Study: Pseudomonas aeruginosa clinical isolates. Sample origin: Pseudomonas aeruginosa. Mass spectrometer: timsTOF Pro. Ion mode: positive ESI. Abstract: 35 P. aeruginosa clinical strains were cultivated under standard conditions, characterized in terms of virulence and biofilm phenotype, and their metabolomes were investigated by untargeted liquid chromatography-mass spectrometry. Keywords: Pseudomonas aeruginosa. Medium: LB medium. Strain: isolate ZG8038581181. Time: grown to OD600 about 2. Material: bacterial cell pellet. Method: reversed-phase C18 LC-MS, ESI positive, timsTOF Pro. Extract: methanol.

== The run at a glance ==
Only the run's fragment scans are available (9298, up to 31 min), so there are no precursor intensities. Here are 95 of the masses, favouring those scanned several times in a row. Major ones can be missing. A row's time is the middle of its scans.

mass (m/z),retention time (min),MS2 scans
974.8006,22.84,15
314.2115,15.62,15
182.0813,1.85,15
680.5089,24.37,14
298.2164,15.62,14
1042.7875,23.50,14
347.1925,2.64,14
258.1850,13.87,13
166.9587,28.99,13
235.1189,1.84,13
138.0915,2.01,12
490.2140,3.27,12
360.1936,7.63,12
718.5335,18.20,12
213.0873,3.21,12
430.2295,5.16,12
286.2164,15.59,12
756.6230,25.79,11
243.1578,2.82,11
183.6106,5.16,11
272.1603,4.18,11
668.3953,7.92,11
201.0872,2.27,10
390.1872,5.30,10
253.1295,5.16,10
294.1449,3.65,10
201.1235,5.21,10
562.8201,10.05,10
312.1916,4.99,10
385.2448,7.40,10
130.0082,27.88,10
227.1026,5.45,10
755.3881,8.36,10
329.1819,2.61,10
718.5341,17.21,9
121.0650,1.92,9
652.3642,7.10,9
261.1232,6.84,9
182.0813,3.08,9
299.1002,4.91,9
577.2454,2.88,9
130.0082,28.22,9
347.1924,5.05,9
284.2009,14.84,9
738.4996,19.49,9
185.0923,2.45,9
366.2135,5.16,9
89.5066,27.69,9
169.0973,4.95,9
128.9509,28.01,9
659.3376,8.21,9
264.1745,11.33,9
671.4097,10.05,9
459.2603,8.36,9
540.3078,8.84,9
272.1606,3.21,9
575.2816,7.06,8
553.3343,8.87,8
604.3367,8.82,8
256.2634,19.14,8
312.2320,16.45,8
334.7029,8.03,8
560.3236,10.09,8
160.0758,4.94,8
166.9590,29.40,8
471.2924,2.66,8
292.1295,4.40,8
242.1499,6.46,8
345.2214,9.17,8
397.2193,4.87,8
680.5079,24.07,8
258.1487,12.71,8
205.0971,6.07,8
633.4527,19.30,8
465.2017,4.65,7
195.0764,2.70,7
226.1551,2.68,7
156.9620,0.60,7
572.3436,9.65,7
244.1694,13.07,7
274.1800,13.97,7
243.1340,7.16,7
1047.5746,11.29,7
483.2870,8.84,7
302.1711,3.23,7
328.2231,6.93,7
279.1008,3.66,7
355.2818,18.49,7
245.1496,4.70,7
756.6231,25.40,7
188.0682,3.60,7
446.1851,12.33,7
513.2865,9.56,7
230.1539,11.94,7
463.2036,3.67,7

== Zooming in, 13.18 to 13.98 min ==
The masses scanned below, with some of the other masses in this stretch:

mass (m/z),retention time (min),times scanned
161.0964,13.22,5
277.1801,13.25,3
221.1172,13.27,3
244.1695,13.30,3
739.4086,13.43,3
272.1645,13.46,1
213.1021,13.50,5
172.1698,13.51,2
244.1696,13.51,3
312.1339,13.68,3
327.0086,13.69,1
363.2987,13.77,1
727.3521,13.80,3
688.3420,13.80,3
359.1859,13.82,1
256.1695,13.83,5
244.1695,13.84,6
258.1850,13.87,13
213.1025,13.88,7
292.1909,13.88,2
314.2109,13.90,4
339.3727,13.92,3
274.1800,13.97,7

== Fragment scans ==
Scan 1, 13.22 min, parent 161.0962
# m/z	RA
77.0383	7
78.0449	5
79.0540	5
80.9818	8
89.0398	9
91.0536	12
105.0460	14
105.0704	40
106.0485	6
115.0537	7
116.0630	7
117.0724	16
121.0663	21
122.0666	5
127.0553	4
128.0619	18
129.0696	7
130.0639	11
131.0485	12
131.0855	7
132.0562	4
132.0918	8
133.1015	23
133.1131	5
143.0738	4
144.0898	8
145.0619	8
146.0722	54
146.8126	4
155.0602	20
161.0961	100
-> The ion is C11H13O+. Estimated probability 0.99.
Annotated peaks: 77.0383 C6H5+; 79.0540 C6H7+; 91.0536 C7H7+; 105.0704 C8H9+; 115.0537 C9H7+; 116.0630 C9H8+•; 128.0619 C10H8+•; 129.0696 C10H9+; 131.0485 C9H7O+; 131.0855 C10H11+; 133.1015 C10H13+; 146.0722 C10H10O+•; 161.0961 C11H13O+ precursor
Candidates for C11H12O [M+H]+, with the chance of each: 2,4,5-trimethylbicyclo[4.2.0]octa-1,3,5-trien-7-one, Cc1cc(C)c2c(c1C)C(=O)C2: 0.04; 1,3-diethenyl-2-methoxybenzene, C=Cc1cccc(C=C)c1OC: 0.04; 3,4,5-trimethylbicyclo[4.2.0]octa-1(6),2,4-trien-7-one, Cc1cc2c(c(C)c1C)C(=O)C2: 0.03; not listed: 0.89

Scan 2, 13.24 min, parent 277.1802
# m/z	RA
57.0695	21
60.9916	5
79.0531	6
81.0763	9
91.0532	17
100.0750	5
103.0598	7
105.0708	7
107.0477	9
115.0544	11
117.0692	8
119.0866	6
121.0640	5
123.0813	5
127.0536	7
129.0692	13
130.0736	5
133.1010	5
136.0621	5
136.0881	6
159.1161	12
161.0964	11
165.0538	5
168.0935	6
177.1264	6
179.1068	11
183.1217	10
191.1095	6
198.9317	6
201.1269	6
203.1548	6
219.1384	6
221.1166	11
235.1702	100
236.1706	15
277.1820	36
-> The ion is C17H25O3+. Estimated probability 0.91.
Annotated peaks: 57.0695 C4H9+; 60.9916 CHO3+; 105.0708 C8H9+; 115.0544 C9H7+; 117.0692 C9H9+; 121.0640 C8H9O+; 123.0813 C8H11O+; 127.0536 C10H7+; 129.0692 C10H9+; 133.1010 C10H13+; 159.1161 C12H15+; 161.0964 C11H13O+; 165.0538 C9H9O3+; 179.1068 C11H15O2+; 201.1269 C14H17O+; 219.1384 C14H19O2+; 221.1166 C13H17O3+; 235.1702 C15H23O2+; 277.1820 C17H25O3+ precursor
Candidates for C17H24O3 [M+H]+, with the chance of each: C=C1C(C2C(CCC(C)=O)C2(C)C)=CCC1OC(C)=O: 0.22; not listed: 0.78

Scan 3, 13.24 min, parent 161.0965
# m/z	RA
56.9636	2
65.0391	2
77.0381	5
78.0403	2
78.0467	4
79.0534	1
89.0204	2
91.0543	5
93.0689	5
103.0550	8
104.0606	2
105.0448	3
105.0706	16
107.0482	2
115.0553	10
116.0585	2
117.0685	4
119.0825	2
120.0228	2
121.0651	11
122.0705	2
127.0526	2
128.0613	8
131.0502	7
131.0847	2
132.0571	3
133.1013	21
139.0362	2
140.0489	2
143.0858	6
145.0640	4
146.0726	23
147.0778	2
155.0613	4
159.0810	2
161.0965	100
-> The ion is C11H13O+. Estimated probability 0.98.
Annotated peaks: 65.0391 C5H5+; 77.0381 C6H5+; 78.0467 C6H6+•; 79.0534 C6H7+; 91.0543 C7H7+; 103.0550 C8H7+; 105.0706 C8H9+; 115.0553 C9H7+; 121.0651 C8H9O+; 128.0613 C10H8+•; 131.0502 C9H7O+; 131.0847 C10H11+; 132.0571 C9H8O+•; 133.1013 C10H13+; 143.0858 C11H11+; 145.0640 C10H9O+; 146.0726 C10H10O+•; 161.0965 C11H13O+ precursor
Candidates for C11H12O [M+H]+, with the chance of each: Retusoquinone, C=C(C)C=C1C=CC(=O)C(C)=C1: 0.12; 4,6-dimethyl-6-prop-2-ynylcyclohexa-2,4-dien-1-one, C#CCC1(C)C=C(C)C=CC1=O: 0.05; 1,3-diethenyl-2-methoxybenzene, C=Cc1cccc(C=C)c1OC: 0.05; 5,7-dimethyl-6H-cyclohepta[b]furan, CC1=Cc2ccoc2C=C(C)C1: 0.03; not listed: 0.75

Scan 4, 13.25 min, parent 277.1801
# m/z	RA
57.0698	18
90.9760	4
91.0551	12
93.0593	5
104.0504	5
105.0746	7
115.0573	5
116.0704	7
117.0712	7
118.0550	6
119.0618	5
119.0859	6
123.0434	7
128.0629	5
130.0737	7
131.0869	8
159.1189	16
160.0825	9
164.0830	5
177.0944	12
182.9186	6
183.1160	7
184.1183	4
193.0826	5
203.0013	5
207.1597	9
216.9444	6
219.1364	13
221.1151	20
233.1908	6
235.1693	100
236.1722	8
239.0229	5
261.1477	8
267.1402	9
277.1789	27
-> The ion is C17H25O3+. Estimated probability 0.92.
Annotated peaks: 57.0698 C4H9+; 91.0551 C7H7+; 119.0859 C9H11+; 123.0434 C7H7O2+; 183.1160 C14H15+; 233.1908 C16H25O+; 235.1693 C15H23O2+; 261.1477 C16H21O3+; 277.1789 C17H25O3+ precursor
Candidates for C17H24O3 [M+H]+, with the chance of each: C=C(C)C1CCC(C)(OC(C)=O)C2CC(=O)C(C)=C2C1: 0.14; (2,6-ditert-butyl-4-formylphenyl) acetate, CC(=O)Oc1c(C(C)(C)C)cc(C=O)cc1C(C)(C)C: 0.08; not listed: 0.78

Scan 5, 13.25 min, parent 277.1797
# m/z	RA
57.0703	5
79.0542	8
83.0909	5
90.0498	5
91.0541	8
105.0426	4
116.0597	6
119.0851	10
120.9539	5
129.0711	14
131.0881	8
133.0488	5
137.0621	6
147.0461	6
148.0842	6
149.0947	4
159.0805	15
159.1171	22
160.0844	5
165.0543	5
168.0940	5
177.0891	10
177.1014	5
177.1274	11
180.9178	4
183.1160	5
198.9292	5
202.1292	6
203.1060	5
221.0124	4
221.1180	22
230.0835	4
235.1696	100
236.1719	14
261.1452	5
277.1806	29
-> The ion is C17H25O3+. Estimated probability 0.96.
Annotated peaks: 57.0703 C4H9+; 79.0542 C6H7+; 91.0541 C7H7+; 119.0851 C9H11+; 159.0805 C11H11O+; 159.1171 C12H15+; 165.0543 C9H9O3+; 177.1274 C12H17O+; 203.1060 C13H15O2+; 221.1180 C13H17O3+; 235.1696 C15H23O2+; 277.1806 C17H25O3+ precursor

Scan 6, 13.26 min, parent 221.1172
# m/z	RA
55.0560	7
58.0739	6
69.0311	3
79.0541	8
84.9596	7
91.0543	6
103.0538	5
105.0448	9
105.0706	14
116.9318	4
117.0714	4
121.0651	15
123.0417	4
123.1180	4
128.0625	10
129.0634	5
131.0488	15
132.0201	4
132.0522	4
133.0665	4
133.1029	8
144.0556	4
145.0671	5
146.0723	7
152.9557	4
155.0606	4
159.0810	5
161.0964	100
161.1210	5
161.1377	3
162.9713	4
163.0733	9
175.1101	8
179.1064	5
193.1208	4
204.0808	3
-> The ion is C13H17O3+. Estimated probability 1.00.
Annotated peaks: 79.0541 C6H7+; 91.0543 C7H7+; 103.0538 C8H7+; 105.0706 C8H9+; 121.0651 C8H9O+; 131.0488 C9H7O+; 159.0810 C11H11O+; 161.0964 C11H13O+; 179.1064 C11H15O2+

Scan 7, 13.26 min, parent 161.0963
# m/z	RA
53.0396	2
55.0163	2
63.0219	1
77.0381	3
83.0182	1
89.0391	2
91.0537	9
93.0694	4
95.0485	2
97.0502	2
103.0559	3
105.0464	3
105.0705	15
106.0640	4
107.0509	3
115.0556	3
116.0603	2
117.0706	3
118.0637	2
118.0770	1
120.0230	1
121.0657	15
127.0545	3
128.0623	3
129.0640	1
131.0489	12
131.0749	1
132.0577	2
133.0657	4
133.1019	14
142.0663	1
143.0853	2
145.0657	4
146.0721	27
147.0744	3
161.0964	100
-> The ion is C11H13O+. Estimated probability 1.00.
Annotated peaks: 53.0396 C4H5+; 77.0381 C6H5+; 89.0391 C7H5+; 91.0537 C7H7+; 93.0694 C7H9+; 95.0485 C6H7O+; 105.0705 C8H9+; 117.0706 C9H9+; 121.0657 C8H9O+; 127.0545 C10H7+; 128.0623 C10H8+•; 131.0489 C9H7O+; 133.0657 C9H9O+; 133.1019 C10H13+; 143.0853 C11H11+; 145.0657 C10H9O+; 146.0721 C10H10O+•; 161.0964 C11H13O+ precursor
Candidates, with the chance of each: 2,8-dimethyl-3,4-dihydro-2H-chromen-4-ol, Cc1cccc2c1OC(C)CC2O as [M+H-H2O]+: 0.04; 2,6-dimethyl-2H-chromene, Cc1ccc2c(c1)C=CC(C)O2 as [M+H]+: 0.03; 2,7-dimethyl-2H-chromene, Cc1ccc2c(c1)OC(C)C=C2 as [M+H]+: 0.03; Cc1ccc2c(c1)C(O)C(C)CO2 as [M+H-H2O]+ (in silico): 0.03; not listed: 0.87

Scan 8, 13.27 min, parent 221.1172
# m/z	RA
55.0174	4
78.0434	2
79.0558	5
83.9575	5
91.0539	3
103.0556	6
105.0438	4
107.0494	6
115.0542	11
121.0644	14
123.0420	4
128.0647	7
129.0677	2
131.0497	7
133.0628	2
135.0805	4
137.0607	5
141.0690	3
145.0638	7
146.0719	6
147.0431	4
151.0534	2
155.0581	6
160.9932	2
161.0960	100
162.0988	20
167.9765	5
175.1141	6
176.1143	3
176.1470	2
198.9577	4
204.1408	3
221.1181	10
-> The ion is C13H17O3+. Estimated probability 1.00.
Annotated peaks: 55.0174 C3H3O+; 107.0494 C7H7O+; 115.0542 C9H7+; 121.0644 C8H9O+; 131.0497 C9H7O+; 137.0607 C8H9O2+; 161.0960 C11H13O+; 221.1181 C13H17O3+ precursor

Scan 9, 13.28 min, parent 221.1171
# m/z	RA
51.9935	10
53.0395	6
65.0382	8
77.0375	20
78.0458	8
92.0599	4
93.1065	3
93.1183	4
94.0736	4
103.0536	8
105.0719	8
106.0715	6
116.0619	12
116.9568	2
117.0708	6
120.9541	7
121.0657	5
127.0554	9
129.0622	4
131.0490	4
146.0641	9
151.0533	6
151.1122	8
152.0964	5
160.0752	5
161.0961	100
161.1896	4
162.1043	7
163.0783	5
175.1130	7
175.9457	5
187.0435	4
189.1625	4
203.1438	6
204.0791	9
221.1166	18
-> The ion is C13H17O3+. Estimated probability 0.99.
Annotated peaks: 53.0395 C4H5+; 65.0382 C5H5+; 103.0536 C8H7+; 116.0619 C9H8+•; 117.0708 C9H9+; 121.0657 C8H9O+; 131.0490 C9H7O+; 151.1122 C10H15O+; 161.0961 C11H13O+; 221.1166 C13H17O3+ precursor

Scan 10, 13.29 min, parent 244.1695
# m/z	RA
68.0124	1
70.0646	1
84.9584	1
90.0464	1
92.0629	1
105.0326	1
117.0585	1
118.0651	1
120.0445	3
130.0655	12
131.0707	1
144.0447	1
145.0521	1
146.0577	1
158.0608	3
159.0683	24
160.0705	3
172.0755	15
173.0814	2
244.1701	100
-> C16H21NO, seen as [M+H]+; assigned to HHQ, CCCCCCCc1cc(=O)c2ccccc2[nH]1. Estimated probability 0.95. Class: Quinolines and derivatives.
Annotated peaks: 68.0124 C3H2NO+; 120.0445 C7H6NO+; 130.0655 C9H8N+; 144.0447 C9H6NO+; 158.0608 C10H8NO+; 159.0683 C10H9NO+•; 172.0755 C11H10NO+; 244.1701 C16H22NO+ precursor
Candidates for C16H21NO [M+H]+, with the chance of each: HHQ, CCCCCCCc1cc(=O)c2ccccc2[nH]1: 0.95; not listed: 0.05

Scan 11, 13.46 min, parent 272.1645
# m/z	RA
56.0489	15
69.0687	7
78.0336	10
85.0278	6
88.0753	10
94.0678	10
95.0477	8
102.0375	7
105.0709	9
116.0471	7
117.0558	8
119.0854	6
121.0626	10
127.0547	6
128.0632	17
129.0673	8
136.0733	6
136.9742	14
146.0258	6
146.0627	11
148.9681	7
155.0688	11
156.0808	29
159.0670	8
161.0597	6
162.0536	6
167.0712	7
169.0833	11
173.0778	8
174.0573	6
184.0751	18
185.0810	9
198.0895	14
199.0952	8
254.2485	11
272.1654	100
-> Low-mass fragments fit 156.0808 C11H10N+, 127.0547 C10H7+, 119.0854 C9H11+, 88.0753 C4H10NO+, 85.0278 C4H5O2+, 78.0336 C5H4N+, 56.0489 C3H6N+.

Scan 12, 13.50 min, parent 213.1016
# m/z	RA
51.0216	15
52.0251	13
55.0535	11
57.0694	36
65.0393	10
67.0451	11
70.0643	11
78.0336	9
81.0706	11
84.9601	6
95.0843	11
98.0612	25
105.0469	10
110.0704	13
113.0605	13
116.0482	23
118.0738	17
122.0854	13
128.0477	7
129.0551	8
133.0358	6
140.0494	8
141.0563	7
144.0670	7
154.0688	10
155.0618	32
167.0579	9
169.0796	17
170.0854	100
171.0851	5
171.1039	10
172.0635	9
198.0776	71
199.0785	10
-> Best ion formula, uncertain: C13H13N2O+.

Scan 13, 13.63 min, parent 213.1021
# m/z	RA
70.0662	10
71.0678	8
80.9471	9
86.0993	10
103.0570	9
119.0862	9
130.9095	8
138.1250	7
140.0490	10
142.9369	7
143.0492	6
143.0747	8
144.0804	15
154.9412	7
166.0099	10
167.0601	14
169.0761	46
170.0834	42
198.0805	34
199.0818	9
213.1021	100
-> C13H13N2O+; most likely C13H12N2O as [M+H]+. No structure assigned. Estimated probability 0.95.
Annotated peaks: 119.0862 C9H11+; 140.0490 C10H6N+; 143.0492 C10H7O+; 144.0804 C10H10N+; 167.0601 C11H7N2+; 169.0761 C11H9N2+; 170.0834 C11H10N2+•; 213.1021 C13H13N2O+ precursor
Candidates for C13H12N2O [M+H]+, with the chance of each: Harmine, COc1ccc2c(c1)[nH]c1c(C)nccc12: 0.39; 6-Methoxyharman, COc1ccc2[nH]c3c(C)nccc3c2c1: 0.09; not listed: 0.52

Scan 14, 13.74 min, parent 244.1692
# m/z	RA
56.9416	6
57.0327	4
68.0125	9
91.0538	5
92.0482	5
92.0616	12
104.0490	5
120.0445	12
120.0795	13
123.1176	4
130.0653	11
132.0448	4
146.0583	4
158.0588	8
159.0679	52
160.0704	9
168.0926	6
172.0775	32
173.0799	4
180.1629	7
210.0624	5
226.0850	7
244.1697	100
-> C16H22NO+; most likely C16H21NO as [M+H]+. No structure assigned. Estimated probability 0.93. Class: Quinolines and derivatives.
Annotated peaks: 57.0327 C3H5O+; 68.0125 C3H2NO+; 91.0538 C7H7+; 92.0616 C7H8+•; 104.0490 C7H6N+; 120.0445 C7H6NO+; 123.1176 C9H15+; 130.0653 C9H8N+; 132.0448 C8H6NO+; 159.0679 C10H9NO+•; 168.0926 C13H12+•; 244.1697 C16H22NO+ precursor
Candidates for C16H21NO [M+H]+, with the chance of each: HHQ, CCCCCCCc1cc(=O)c2ccccc2[nH]1: 0.36; 2-(5-methylhexyl)-1H-quinolin-4-one, CC(C)CCCCc1cc(=O)c2ccccc2[nH]1: 0.09; not listed: 0.55

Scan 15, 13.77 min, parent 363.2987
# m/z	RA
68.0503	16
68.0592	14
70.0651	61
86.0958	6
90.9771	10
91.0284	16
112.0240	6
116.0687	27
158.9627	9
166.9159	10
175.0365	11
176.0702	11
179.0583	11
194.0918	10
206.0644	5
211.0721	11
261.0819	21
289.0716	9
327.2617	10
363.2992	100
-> The ion is C20H40N2NaO2+. Another ion of the same compound would help confirm this.

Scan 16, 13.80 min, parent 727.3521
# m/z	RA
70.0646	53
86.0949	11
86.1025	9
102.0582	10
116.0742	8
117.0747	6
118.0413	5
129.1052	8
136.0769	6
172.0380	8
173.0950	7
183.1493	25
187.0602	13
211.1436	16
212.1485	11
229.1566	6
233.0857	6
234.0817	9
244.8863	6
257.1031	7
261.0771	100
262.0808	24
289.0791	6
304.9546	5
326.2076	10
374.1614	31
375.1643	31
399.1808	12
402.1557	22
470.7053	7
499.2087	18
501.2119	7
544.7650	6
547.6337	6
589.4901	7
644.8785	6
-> Best formula C39H44F2N8O4 as [M+H]+; not identified further.
Annotated peaks: 70.0646 C4H8N+; 118.0413 C3H5FN3O+; 136.0769 C5H11FNO2+; 183.1493 C10H19N2O+; 187.0602 C7H5N7+•; 229.1566 C9H18FN6+; 257.1031 C13H13N4O2+; 261.0771 C15H9N4O+; 399.1808 C24H23N4O2+; 402.1557 C22H20N5O3+

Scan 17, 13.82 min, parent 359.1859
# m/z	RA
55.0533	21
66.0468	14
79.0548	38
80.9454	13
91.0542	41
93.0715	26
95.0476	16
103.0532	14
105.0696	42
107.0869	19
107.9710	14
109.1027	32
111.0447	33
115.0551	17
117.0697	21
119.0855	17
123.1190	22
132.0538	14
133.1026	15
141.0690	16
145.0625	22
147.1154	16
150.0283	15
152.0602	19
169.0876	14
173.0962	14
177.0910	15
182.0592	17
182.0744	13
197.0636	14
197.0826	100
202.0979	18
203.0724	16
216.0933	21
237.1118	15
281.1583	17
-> Best ion formula, uncertain: C21H27O5+.

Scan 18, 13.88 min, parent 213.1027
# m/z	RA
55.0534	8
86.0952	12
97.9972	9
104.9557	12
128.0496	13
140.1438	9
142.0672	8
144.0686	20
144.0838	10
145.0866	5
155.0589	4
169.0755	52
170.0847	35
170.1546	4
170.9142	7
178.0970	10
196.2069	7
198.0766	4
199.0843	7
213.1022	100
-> C13H13N2O+; most likely C13H12N2O as [M+H]+. No structure assigned. Estimated probability 0.95.
Annotated peaks: 55.0534 C4H7+; 128.0496 C9H6N+; 144.0686 C9H8N2+•; 169.0755 C11H9N2+; 170.0847 C11H10N2+•; 213.1022 C13H13N2O+ precursor
Candidates for C13H12N2O [M+H]+, with the chance of each: Harmine, COc1ccc2c(c1)[nH]c1c(C)nccc12: 0.39; 6-Methoxyharman, COc1ccc2[nH]c3c(C)nccc3c2c1: 0.15; 7-methoxy-1-methyl-2H-pyrido[3,4-b]indole, COc1ccc2c3cc[nH]c(C)c-3nc2c1: 0.05; not listed: 0.41

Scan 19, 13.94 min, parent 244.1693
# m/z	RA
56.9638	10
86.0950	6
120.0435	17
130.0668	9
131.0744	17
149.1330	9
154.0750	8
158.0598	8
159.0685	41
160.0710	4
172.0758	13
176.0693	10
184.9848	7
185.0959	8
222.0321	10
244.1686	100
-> C16H22NO+; most likely C16H21NO as [M+H]+. No structure assigned. Estimated probability 0.92. Class: Quinolines and derivatives.
Annotated peaks: 120.0435 C7H6NO+; 149.1330 C11H17+; 158.0598 C10H8NO+; 159.0685 C10H9NO+•; 172.0758 C11H10NO+; 185.0959 C13H13O+; 244.1686 C16H22NO+ precursor
Candidates for C16H21NO [M+H]+, with the chance of each: HHQ, CCCCCCCc1cc(=O)c2ccccc2[nH]1: 0.11; 2-(5-methylhexyl)-1H-quinolin-4-one, CC(C)CCCCc1cc(=O)c2ccccc2[nH]1: 0.05; not listed: 0.84

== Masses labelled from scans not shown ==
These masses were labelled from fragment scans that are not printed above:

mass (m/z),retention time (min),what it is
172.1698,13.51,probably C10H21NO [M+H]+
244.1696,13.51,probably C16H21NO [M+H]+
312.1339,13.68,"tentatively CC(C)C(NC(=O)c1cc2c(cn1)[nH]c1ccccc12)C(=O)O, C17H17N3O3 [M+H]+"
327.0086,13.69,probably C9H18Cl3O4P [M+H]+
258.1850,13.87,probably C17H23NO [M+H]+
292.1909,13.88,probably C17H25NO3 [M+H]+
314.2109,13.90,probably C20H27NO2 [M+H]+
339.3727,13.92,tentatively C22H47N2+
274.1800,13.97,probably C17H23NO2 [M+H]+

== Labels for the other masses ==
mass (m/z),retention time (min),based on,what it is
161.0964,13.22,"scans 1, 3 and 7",C11H13O+
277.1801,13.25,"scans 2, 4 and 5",C17H25O3+
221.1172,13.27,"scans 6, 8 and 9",C13H17O3+
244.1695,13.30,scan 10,"HHQ, C16H21NO [M+H]+"
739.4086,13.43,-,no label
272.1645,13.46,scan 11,no label
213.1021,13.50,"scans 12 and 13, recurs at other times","probably C13H12N2O [M+H]+ (perhaps background, or a peak's tail)"
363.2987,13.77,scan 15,probably C20H40N2NaO2+
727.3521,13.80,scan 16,probably C39H44F2N8O4 [M+H]+
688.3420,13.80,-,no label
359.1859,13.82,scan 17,tentatively C21H27O5+
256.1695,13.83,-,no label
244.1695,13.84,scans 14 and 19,probably C16H21NO [M+H]+
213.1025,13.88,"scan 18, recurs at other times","probably C13H12N2O [M+H]+ (perhaps background, or a peak's tail)"